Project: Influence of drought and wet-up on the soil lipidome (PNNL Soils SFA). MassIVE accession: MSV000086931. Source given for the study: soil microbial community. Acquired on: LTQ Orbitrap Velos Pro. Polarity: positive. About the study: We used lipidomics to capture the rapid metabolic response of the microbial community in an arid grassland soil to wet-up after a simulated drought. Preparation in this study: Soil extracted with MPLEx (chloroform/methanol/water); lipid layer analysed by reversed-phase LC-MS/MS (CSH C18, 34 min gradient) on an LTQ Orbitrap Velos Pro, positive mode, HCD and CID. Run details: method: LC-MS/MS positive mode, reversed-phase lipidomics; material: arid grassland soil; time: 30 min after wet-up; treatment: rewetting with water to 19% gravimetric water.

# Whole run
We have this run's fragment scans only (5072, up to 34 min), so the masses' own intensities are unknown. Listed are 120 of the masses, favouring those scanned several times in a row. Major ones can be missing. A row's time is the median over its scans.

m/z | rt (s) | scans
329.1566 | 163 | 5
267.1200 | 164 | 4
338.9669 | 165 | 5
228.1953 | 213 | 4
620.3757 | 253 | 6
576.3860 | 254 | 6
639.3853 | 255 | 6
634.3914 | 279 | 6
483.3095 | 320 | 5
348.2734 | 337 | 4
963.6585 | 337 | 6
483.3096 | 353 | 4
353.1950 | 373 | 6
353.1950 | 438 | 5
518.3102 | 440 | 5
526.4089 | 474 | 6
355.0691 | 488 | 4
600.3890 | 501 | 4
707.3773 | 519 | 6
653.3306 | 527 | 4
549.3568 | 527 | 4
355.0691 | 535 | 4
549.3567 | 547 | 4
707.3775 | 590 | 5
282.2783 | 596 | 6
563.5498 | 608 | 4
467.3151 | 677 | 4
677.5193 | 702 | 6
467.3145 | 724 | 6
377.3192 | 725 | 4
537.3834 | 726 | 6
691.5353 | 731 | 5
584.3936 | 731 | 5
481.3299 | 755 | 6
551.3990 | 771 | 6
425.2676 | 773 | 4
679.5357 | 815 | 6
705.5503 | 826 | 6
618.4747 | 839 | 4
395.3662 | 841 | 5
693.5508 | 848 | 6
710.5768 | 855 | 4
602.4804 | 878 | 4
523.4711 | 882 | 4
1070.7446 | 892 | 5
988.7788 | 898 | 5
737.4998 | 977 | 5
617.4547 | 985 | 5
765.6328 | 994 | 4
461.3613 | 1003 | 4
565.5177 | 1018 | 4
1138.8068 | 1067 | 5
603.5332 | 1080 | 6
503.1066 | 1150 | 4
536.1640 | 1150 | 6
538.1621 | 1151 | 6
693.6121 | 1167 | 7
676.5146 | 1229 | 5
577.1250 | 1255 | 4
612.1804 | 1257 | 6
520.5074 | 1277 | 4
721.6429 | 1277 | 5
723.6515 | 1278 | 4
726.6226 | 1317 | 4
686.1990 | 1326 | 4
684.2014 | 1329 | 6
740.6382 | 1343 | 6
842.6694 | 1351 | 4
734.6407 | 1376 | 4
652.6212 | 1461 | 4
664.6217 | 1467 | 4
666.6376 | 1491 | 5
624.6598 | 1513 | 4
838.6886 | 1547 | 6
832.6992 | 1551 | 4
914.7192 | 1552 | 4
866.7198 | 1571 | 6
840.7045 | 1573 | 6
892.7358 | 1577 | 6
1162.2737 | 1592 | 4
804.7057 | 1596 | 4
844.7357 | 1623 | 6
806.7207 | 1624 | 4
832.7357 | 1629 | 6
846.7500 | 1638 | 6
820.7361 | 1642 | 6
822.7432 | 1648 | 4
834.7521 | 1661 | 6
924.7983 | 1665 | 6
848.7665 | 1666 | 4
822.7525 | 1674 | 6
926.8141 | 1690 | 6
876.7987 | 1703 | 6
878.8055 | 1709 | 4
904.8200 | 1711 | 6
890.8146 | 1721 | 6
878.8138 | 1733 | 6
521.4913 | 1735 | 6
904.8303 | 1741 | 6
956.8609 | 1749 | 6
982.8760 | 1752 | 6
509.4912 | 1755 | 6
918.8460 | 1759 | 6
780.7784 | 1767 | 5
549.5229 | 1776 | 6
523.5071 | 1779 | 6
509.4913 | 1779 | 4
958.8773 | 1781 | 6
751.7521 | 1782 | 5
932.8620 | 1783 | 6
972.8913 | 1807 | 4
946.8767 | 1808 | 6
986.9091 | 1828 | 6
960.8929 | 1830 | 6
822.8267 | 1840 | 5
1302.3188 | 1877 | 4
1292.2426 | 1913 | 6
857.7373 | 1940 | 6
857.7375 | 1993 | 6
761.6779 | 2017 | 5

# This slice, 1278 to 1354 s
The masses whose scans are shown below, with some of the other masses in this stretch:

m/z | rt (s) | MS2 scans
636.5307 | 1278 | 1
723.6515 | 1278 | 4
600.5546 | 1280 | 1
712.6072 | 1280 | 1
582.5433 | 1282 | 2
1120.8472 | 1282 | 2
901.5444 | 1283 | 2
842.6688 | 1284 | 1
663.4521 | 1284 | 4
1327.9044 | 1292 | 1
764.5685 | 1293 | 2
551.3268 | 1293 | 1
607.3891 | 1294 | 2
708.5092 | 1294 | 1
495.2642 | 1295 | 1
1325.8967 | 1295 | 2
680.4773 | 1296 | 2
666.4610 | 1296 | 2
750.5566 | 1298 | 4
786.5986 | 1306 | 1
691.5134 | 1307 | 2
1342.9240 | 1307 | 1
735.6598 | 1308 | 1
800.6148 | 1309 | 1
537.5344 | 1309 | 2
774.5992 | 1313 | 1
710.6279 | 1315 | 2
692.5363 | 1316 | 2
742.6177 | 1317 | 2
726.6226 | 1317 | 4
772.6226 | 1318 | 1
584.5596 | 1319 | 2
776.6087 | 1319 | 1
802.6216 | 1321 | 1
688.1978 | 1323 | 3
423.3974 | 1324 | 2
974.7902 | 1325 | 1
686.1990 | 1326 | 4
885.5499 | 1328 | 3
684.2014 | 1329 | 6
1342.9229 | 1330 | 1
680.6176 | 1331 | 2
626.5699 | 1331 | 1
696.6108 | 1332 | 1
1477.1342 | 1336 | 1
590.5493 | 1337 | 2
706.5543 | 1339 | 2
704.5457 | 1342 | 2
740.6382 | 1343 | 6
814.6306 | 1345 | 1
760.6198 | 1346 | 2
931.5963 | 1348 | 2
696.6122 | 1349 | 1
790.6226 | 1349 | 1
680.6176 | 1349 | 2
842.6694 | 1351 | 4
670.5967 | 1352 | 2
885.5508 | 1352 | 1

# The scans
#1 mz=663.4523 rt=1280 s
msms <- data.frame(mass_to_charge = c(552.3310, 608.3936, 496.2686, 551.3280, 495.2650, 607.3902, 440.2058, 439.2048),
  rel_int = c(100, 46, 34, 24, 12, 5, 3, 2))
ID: Likely formula C42H63O4P ([M+H]+, ion C42H64O4P+).

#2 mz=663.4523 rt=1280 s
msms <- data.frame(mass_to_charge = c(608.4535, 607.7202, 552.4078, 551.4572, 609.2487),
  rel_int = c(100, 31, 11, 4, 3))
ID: Best ion formula, uncertain: C42H64O4P+. This scan alone may not settle the call. Much of the strong signal is not assigned to this ion.

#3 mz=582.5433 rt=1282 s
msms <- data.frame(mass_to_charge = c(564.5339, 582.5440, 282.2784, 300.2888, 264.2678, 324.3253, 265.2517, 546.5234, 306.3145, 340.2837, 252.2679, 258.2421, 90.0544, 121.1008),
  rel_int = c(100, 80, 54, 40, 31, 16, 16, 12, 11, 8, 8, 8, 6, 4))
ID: Composition C36H72NO4+; not identified further. Estimated probability 1.00.
Fragment ions: 90.0544 = C3H8NO2+; 252.2679 = C17H34N+; 258.2421 = C15H32NO2+; 264.2678 = C18H34N+; 265.2517 = C18H33O+; 282.2784 = C18H36NO+; 300.2888 = C18H38NO2+; 306.3145 = C21H40N+; 324.3253 = C21H42NO+; 340.2837 = C20H38NO3+; 546.5234 = C36H68NO2+ (2 H2O lost); 564.5339 = C36H70NO3+ (H2O lost); 582.5440 = precursor

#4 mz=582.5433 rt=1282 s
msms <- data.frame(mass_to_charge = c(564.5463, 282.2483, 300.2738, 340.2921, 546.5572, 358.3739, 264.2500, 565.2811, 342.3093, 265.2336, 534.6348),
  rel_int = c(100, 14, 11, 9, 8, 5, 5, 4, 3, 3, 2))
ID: Composition C36H72NO4+; not identified further. This scan alone may not settle the call. Much of the strong signal is not assigned to this ion.

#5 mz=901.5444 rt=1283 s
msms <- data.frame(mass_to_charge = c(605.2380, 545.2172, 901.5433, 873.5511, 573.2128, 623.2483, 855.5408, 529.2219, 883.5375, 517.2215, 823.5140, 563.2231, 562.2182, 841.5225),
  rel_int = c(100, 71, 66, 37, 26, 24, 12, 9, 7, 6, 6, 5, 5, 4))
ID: Best ion formula, uncertain: C55H73N4O7+. Estimated probability 0.64.
Fragment ions: 545.2172 = C33H29N4O4+; 573.2128 = C34H29N4O5+; 605.2380 = C35H33N4O6+; 623.2483 = C35H35N4O7+; 823.5140 = C53H67N4O4+ (C2H6O3 lost); 841.5225 = C53H69N4O5+ (C2H4O2 lost); 855.5408 = C54H71N4O5+ (CH2O2 lost); 873.5511 = C54H73N4O6+ (CO lost); 883.5375 = C55H71N4O6+ (H2O lost); 901.5433 = precursor
Structure candidates for C55H72N4O7 [M+H]+, most likely first: C=Cc1c(C)c2cc3nc(c4c5[nH]c(cc6nc(cc1[nH]2)C(C=O)=C6CC)c(C)c5C(=O)C4(O)C(=O)OC)C(CCC(=O)OCC=C(C)CCCC(C)CCCC(C)CCCC(C)C)C3C, p=0.43; something else, p=0.57

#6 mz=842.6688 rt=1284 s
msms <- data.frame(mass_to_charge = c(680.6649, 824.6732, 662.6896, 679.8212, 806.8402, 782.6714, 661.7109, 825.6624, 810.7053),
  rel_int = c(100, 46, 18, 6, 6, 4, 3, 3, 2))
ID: Best ion formula, uncertain: C48H92NO10+. This scan alone may not settle the call. Estimated probability 0.79.

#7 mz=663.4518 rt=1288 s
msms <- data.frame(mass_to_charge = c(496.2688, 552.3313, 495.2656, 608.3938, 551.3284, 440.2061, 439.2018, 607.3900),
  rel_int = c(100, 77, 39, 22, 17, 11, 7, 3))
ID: Composition C42H64O4P+; not identified further.

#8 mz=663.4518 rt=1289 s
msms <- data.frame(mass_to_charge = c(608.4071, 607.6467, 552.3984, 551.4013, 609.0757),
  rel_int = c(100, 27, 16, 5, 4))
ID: Composition C42H64O4P+; not identified further. This scan alone may not settle the call. Much of the strong signal is not assigned to this ion.

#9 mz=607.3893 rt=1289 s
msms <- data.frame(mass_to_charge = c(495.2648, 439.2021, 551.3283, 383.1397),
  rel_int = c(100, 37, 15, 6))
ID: Likely formula C38H55O4P ([M+H]+, ion C38H56O4P+). Estimated probability 0.88. Class: Organic phosphoric acids and derivatives.
Fragment ions: 383.1397 = C22H24O4P+; 439.2021 = C26H32O4P+; 495.2648 = C30H40O4P+; 551.3283 = C34H48O4P+ (C4H8 lost)
Structure candidates for C38H55O4P [M+H]+, most likely first: CC(C)(C)c1ccc(OP(=O)(Oc2ccc(C(C)(C)C)cc2C(C)(C)C)Oc2ccc(C(C)(C)C)cc2C(C)(C)C)cc1 (in silico), p=0.16; (2-tert-butylphenyl) bis(2,4-ditert-butylphenyl) phosphate, CC(C)(C)c1ccc(OP(=O)(Oc2ccccc2C(C)(C)C)Oc2ccc(C(C)(C)C)cc2C(C)(C)C)c(C(C)(C)C)c1, p=0.04; something else, p=0.80

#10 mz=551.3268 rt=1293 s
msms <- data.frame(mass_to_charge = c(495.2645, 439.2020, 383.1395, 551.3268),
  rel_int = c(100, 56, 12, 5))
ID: Likely formula C34H47O4P ([M+H]+, ion C34H48O4P+). Estimated probability 0.75.
Fragment ions: 383.1395 = C22H24O4P+; 439.2020 = C26H32O4P+; 495.2645 = C30H40O4P+ (C4H8 lost); 551.3268 = precursor
Structure candidates for C34H47O4P [M+H]+, most likely first: bis(2,4-ditert-butylphenyl) phenyl phosphate, CC(C)(C)c1ccc(OP(=O)(Oc2ccccc2)Oc2ccc(C(C)(C)C)cc2C(C)(C)C)c(C(C)(C)C)c1, p=0.28; CC(C)(C)c1ccc(OP(=O)(Oc2ccc(C(C)(C)C)cc2)Oc2ccc(C(C)(C)C)cc2C(C)(C)C)cc1 (in silico), p=0.03; something else, p=0.69

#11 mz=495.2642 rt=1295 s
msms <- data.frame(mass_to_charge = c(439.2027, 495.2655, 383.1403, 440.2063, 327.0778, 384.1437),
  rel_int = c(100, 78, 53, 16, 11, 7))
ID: Composition C30H40O4P+; not identified further. Estimated probability 1.00.
Fragment ions: 327.0778 = C18H16O4P+; 383.1403 = C22H24O4P+; 439.2027 = C26H32O4P+ (C4H8 lost); 495.2655 = precursor

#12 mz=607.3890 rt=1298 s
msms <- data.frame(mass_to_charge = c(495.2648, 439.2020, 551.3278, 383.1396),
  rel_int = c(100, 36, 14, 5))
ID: Likely formula C38H55O4P ([M+H]+, ion C38H56O4P+). Estimated probability 0.88.
Fragment ions: 383.1396 = C22H24O4P+; 439.2020 = C26H32O4P+; 495.2648 = C30H40O4P+; 551.3278 = C34H48O4P+ (C4H8 lost)
Structure candidates for C38H55O4P [M+H]+, most likely first: CC(C)(C)c1ccc(OP(=O)(Oc2ccc(C(C)(C)C)cc2C(C)(C)C)Oc2ccc(C(C)(C)C)cc2C(C)(C)C)cc1 (in silico), p=0.16; (2-tert-butylphenyl) bis(2,4-ditert-butylphenyl) phosphate, CC(C)(C)c1ccc(OP(=O)(Oc2ccccc2C(C)(C)C)Oc2ccc(C(C)(C)C)cc2C(C)(C)C)c(C(C)(C)C)c1, p=0.04; something else, p=0.80

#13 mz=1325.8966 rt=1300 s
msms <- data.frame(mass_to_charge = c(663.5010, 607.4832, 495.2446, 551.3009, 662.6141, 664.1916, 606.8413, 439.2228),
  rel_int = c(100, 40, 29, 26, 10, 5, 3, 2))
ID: Composition C84H127O8P2+; not identified further. Another ion of the same compound would help confirm this. Much of the strong signal is not assigned to this ion.

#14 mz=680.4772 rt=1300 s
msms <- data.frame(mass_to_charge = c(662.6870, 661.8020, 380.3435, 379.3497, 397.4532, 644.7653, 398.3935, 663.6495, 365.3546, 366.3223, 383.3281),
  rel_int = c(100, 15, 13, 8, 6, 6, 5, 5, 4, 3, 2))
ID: Best ion formula, uncertain: C42H67NO4P+. Another ion of the same compound would help confirm this. Much of the strong signal is not assigned to this ion.

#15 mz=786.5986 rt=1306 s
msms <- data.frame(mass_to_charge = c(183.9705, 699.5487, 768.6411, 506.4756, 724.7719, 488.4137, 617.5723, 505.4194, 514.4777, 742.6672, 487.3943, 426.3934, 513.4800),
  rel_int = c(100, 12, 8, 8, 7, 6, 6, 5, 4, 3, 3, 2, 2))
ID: Best ion formula, uncertain: C44H85NO8P+. Much of the strong signal is not assigned to this ion.

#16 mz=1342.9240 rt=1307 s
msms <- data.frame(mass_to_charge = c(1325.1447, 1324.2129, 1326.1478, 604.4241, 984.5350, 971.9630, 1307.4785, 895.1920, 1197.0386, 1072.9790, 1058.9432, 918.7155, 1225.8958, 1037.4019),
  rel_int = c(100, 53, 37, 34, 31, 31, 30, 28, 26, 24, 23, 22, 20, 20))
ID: Composition C84H130NO8P2+; not identified further. Another ion of the same compound would help confirm this. Much of the strong signal is not assigned to this ion.

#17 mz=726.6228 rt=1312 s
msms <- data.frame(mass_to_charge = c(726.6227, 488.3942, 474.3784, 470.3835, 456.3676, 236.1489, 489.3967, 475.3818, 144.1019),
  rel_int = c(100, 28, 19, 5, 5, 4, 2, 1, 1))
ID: Lipid: DGTS 33:0 (C43H83NO7, [M+H]+).
Fragment ions: 236.1489 = C10H22NO5+; 456.3676 = C26H50NO5+; 470.3835 = C27H52NO5+; 474.3784 = C26H52NO6+; 488.3942 = C27H54NO6+; 726.6227 = precursor

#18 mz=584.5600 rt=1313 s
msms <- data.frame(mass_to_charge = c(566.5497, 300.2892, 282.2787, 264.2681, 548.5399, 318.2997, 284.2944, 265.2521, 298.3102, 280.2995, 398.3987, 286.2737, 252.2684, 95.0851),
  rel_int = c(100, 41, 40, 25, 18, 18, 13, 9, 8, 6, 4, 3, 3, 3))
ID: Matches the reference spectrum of Cer 36:0;O3: C36H73NO4, ion [M+H]+.
Fragment ions: 95.0851 = C7H11+; 252.2684 = C17H34N+; 264.2681 = C18H34N+; 265.2521 = C18H33O+; 282.2787 = C18H36NO+; 284.2944 = C18H38NO+; 300.2892 = C18H38NO2+; 318.2997 = C18H40NO3+; 548.5399 = C36H70NO2+ (2 H2O lost); 566.5497 = C36H72NO3+ (H2O lost)

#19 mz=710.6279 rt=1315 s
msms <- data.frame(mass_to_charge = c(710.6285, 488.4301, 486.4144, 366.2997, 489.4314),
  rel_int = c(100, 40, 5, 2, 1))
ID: Formula only (level 4): ion C43H84NO6+; adduct uncertain.
Fragment ions: 366.2997 = C22H40NO3+; 486.4144 = C28H56NO5+; 488.4301 = C28H58NO5+; 710.6285 = precursor

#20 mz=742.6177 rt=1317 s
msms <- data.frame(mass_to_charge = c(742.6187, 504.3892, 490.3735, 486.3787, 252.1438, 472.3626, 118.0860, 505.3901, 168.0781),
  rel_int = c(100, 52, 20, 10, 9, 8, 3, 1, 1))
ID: Likely formula C43H83NO8 ([M+H]+, ion C43H84NO8+). Estimated probability 0.95.
Fragment ions: 118.0860 = C5H12NO2+; 252.1438 = C10H22NO6+; 472.3626 = C26H50NO6+; 486.3787 = C27H52NO6+; 490.3735 = C26H52NO7+; 504.3892 = C27H54NO7+; 742.6187 = precursor

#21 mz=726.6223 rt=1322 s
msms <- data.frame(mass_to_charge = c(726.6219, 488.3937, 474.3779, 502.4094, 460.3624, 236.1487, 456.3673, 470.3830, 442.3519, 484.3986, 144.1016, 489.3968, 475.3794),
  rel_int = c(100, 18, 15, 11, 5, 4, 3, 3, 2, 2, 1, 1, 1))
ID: DGTS 33:0, C43H83NO7, [M+H]+; DGTS or DGTA betaine lipid by its class-specific fragments.
Fragment ions: 144.1016 = C7H14NO2+; 236.1487 = C10H22NO5+; 442.3519 = C25H48NO5+; 456.3673 = C26H50NO5+; 460.3624 = C25H50NO6+; 470.3830 = C27H52NO5+; 474.3779 = C26H52NO6+; 484.3986 = C28H54NO5+; 488.3937 = C27H54NO6+; 502.4094 = C28H56NO6+; 726.6219 = precursor

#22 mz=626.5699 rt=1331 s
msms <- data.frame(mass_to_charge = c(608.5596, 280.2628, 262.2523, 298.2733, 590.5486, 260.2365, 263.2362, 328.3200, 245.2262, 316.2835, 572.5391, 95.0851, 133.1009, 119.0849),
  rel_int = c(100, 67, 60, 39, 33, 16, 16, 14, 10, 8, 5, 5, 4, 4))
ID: Likely formula C38H75NO5 ([M+H]+, ion C38H76NO5+). Estimated probability 0.99.
Fragment ions: 95.0851 = C7H11+; 245.2262 = C18H29+; 260.2365 = C18H30N+; 262.2523 = C18H32N+; 263.2362 = C18H31O+; 280.2628 = C18H34NO+; 298.2733 = C18H36NO2+; 316.2835 = C18H38NO3+; 328.3200 = C20H42NO2+; 572.5391 = C38H70NO2+ (3 H2O lost); 590.5486 = C38H72NO3+ (2 H2O lost); 608.5596 = C38H74NO4+ (H2O lost)

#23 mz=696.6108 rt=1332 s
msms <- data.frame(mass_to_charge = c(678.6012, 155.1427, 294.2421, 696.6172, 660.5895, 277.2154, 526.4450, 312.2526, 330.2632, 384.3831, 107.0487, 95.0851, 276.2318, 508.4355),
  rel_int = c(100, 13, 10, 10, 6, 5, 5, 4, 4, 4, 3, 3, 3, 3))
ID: Likely formula C42H81NO6 ([M+H]+, ion C42H82NO6+). Estimated probability 0.93.
Fragment ions: 155.1427 = C10H19O+; 277.2154 = C18H29O2+; 294.2421 = C18H32NO2+; 312.2526 = C18H34NO3+; 330.2632 = C18H36NO4+; 526.4450 = C31H60NO5+; 660.5895 = C42H78NO4+ (2 H2O lost); 678.6012 = C42H80NO5+ (H2O lost); 696.6172 = precursor

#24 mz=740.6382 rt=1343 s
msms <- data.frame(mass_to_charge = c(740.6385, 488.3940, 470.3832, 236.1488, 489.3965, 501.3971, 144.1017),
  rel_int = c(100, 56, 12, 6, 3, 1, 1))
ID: Level 3: DGTS 34:0 | C44H85NO7 | [M+H]+. Sum composition; the individual chains are not resolved.
Fragment ions: 236.1488 = C10H22NO5+; 470.3832 = C27H52NO5+; 488.3940 = C27H54NO6+; 740.6385 = precursor

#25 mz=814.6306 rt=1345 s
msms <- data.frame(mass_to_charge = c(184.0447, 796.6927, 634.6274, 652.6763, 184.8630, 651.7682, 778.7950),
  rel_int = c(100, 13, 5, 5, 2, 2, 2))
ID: Best ion formula, uncertain: C46H89NO8P+. This scan alone may not settle the call.

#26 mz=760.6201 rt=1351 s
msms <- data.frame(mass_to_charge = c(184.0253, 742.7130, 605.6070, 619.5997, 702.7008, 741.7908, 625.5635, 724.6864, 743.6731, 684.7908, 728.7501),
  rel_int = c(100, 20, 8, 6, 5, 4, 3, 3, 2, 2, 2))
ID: Best ion formula, uncertain: C43H87NO7P+. This scan alone may not settle the call.

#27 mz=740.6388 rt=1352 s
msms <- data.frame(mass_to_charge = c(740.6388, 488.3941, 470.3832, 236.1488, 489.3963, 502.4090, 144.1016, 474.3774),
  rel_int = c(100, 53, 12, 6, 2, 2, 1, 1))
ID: [M+H]+ of DGTS 34:0, C44H85NO7 (rule-based lipid annotation).
Fragment ions: 236.1488 = C10H22NO5+; 470.3832 = C27H52NO5+; 488.3941 = C27H54NO6+; 740.6388 = precursor

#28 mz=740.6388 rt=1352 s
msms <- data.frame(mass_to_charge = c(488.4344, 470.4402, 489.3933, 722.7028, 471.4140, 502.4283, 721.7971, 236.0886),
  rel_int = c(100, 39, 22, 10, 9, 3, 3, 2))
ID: Composition C44H86NO7+; not identified further. This scan alone may not settle the call.

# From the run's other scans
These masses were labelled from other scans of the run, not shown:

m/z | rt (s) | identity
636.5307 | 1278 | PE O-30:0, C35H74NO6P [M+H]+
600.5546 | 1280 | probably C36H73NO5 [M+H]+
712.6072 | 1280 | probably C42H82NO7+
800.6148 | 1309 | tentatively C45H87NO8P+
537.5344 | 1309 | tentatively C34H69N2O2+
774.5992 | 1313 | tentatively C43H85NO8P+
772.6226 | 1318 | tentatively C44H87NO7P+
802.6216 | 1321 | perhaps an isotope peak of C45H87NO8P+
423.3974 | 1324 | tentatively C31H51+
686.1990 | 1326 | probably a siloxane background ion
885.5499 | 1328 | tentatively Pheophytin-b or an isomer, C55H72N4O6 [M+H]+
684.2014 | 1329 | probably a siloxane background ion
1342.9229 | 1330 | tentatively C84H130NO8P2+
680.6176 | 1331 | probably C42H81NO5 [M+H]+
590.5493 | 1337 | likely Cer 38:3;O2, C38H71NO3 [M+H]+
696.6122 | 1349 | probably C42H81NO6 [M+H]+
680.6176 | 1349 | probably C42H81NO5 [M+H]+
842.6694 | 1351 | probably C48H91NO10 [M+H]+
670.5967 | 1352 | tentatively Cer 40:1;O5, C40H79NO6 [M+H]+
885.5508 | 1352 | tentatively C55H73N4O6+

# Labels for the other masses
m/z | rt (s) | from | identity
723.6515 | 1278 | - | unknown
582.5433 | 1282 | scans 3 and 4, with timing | probably [M+H-H2O]+ of the molecule that gives 600.5546 (C36H73NO5)
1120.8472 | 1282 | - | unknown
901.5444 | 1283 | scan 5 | tentatively C55H73N4O7+
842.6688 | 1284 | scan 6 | tentatively C48H92NO10+
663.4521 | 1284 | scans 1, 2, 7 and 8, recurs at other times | probably C42H63O4P [M+H]+ (perhaps background, or a peak's tail)
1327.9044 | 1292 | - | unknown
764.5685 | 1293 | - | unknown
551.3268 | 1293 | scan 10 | probably C34H47O4P [M+H]+
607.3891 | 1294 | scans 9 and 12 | probably C38H55O4P [M+H]+
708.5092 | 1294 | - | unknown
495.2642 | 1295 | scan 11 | C30H40O4P+
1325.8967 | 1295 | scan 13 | probably C84H127O8P2+ (the spectrum may be mixed)
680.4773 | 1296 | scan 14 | tentatively C42H67NO4P+ (the spectrum may be mixed)
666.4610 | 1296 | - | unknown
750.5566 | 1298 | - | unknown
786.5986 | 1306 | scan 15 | tentatively C44H85NO8P+ (the spectrum may be mixed)
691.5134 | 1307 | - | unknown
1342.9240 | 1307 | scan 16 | probably C84H130NO8P2+ (the spectrum may be mixed)
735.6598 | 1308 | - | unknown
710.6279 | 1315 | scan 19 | C43H84NO6+
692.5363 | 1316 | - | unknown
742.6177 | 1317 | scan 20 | probably C43H83NO8 [M+H]+
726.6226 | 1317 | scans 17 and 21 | DGTS 33:0, C43H83NO7 [M+H]+
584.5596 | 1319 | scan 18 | putatively Cer 36:0;O3, C36H73NO4 [M+H]+
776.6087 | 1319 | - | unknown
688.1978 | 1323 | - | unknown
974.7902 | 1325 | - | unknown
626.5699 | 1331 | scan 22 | probably C38H75NO5 [M+H]+
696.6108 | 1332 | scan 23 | probably C42H81NO6 [M+H]+
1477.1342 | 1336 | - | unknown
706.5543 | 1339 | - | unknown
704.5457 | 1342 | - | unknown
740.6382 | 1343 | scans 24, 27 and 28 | DGTS 34:0, C44H85NO7 [M+H]+
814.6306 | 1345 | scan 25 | tentatively C46H89NO8P+
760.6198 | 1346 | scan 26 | tentatively C43H87NO7P+
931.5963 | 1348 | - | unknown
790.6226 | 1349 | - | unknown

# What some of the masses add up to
- At 1280 s, 2 masses probably come from one molecule, C36H73NO5: 600.5546 [M+H]+ and 582.5433 [M+H-H2O]+.